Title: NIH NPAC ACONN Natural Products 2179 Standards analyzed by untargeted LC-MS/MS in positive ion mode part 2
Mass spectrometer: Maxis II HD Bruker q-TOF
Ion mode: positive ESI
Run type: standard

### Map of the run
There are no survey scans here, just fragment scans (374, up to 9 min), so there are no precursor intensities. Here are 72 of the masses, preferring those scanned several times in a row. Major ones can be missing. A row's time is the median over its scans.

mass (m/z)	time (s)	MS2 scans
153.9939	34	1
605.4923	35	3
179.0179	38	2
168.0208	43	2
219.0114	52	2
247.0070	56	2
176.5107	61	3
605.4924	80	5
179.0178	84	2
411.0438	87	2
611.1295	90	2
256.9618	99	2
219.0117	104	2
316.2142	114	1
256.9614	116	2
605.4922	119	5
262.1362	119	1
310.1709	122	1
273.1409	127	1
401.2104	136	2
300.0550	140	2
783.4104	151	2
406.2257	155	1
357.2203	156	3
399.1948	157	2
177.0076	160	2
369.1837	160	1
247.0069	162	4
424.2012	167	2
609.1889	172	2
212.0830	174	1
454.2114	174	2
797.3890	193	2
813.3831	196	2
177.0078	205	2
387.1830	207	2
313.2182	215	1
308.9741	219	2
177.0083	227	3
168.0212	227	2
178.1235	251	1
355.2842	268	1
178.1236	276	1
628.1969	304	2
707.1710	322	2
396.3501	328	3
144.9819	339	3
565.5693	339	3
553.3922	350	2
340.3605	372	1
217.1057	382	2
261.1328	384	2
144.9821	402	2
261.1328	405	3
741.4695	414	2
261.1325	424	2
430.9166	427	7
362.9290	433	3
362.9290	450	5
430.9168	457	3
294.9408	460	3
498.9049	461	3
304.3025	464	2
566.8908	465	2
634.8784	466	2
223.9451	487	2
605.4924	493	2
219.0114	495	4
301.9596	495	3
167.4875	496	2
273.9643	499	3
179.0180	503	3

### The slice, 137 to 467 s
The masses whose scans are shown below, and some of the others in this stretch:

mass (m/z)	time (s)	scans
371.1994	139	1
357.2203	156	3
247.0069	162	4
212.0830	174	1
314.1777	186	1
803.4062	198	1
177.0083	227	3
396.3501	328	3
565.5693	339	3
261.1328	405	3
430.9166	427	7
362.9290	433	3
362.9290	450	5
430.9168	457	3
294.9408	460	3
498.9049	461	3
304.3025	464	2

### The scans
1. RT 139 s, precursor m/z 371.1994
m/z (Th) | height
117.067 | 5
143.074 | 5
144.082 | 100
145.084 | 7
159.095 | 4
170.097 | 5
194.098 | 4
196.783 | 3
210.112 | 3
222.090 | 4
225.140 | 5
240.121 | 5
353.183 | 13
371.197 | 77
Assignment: Likely formula C21H26N2O4 ([M+H]+, ion C21H27N2O4+).
Structure candidates for C21H26N2O4 [M+H]+, most likely first:
COC(=O)C1C(O)OC(C)C2CN3CCc4c([nH]c5ccccc45)C3CC21: 0.40
not listed: 0.60

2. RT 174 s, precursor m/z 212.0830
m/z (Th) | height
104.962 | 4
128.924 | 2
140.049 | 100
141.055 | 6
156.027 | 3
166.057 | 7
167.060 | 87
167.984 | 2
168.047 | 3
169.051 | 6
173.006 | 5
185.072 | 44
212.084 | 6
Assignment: Likely formula C12H9N3O ([M+H]+, ion C12H10N3O+).
Structure candidates for C12H9N3O [M+H]+, most likely first:
9H-Pyrido[3,4-b]indole-1-carboxamide, NC(=O)c1nccc2c1[nH]c1ccccc12: 0.32
9H-pyrido[3,4-b]indole-3-carboxamide, NC(=O)c1cc2c(cn1)[nH]c1ccccc12: 0.11
1H-indeno[1,2-b]pyrazine-2-carboxamide, NC(=O)c1cnc2c3ccccc3cc-2[nH]1: 0.05
not listed: 0.52

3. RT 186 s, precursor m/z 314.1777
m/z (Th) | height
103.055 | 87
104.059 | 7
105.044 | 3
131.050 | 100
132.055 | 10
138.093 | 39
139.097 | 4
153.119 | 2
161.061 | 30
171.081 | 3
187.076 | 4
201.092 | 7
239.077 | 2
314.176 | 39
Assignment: Composition C19H24NO3+; not identified further. Class: Benzodioxoles.

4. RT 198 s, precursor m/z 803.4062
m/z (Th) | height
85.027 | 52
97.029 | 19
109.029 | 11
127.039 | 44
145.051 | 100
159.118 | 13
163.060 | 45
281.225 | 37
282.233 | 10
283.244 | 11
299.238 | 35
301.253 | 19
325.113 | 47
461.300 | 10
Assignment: Assigned product ions: 325.113 C12H21O10+, 145.051 C6H9O4+, 85.027 C4H5O2+. Likely formula C39H62O17 ([M+H]+, ion C39H63O17+). Class: Steroids and steroid derivatives.

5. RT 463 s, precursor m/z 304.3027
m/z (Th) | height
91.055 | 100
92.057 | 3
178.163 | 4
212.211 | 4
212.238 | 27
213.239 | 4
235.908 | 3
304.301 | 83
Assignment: [M]+ of C21H38N: Benzododecinium, CCCCCCCCCCCC[N+](C)(C)Cc1ccccc1, or an isomer much like it. Class: Benzene and substituted derivatives.
Structure candidates for C21H38N [M]+, most likely first:
Benzododecinium, CCCCCCCCCCCC[N+](C)(C)Cc1ccccc1: 0.48
not listed: 0.52

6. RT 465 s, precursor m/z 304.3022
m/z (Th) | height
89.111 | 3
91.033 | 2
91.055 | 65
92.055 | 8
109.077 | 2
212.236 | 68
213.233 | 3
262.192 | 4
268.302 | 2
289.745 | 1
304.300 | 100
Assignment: Fragment formulas: 212.236 C14H30N+, 91.055 C7H7+. [M]+ of C21H38N: Benzododecinium, CCCCCCCCCCCC[N+](C)(C)Cc1ccccc1, or an isomer much like it. Class: Benzene and substituted derivatives.
Structure candidates for C21H38N [M]+, most likely first:
Benzododecinium, CCCCCCCCCCCC[N+](C)(C)Cc1ccccc1: 0.48
not listed: 0.52

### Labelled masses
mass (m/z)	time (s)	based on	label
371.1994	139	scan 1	probably C21H26N2O4 [M+H]+
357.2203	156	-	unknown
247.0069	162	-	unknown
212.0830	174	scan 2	probably C12H9N3O [M+H]+
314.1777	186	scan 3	C19H24NO3+
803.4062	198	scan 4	probably C39H62O17 [M+H]+
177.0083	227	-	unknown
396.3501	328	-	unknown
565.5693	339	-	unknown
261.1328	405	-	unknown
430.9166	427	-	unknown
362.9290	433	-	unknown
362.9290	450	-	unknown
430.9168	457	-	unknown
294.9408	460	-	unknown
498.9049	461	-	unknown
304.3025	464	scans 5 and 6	Benzododecinium or an isomer, C21H38N [M]+, usually a lab contaminant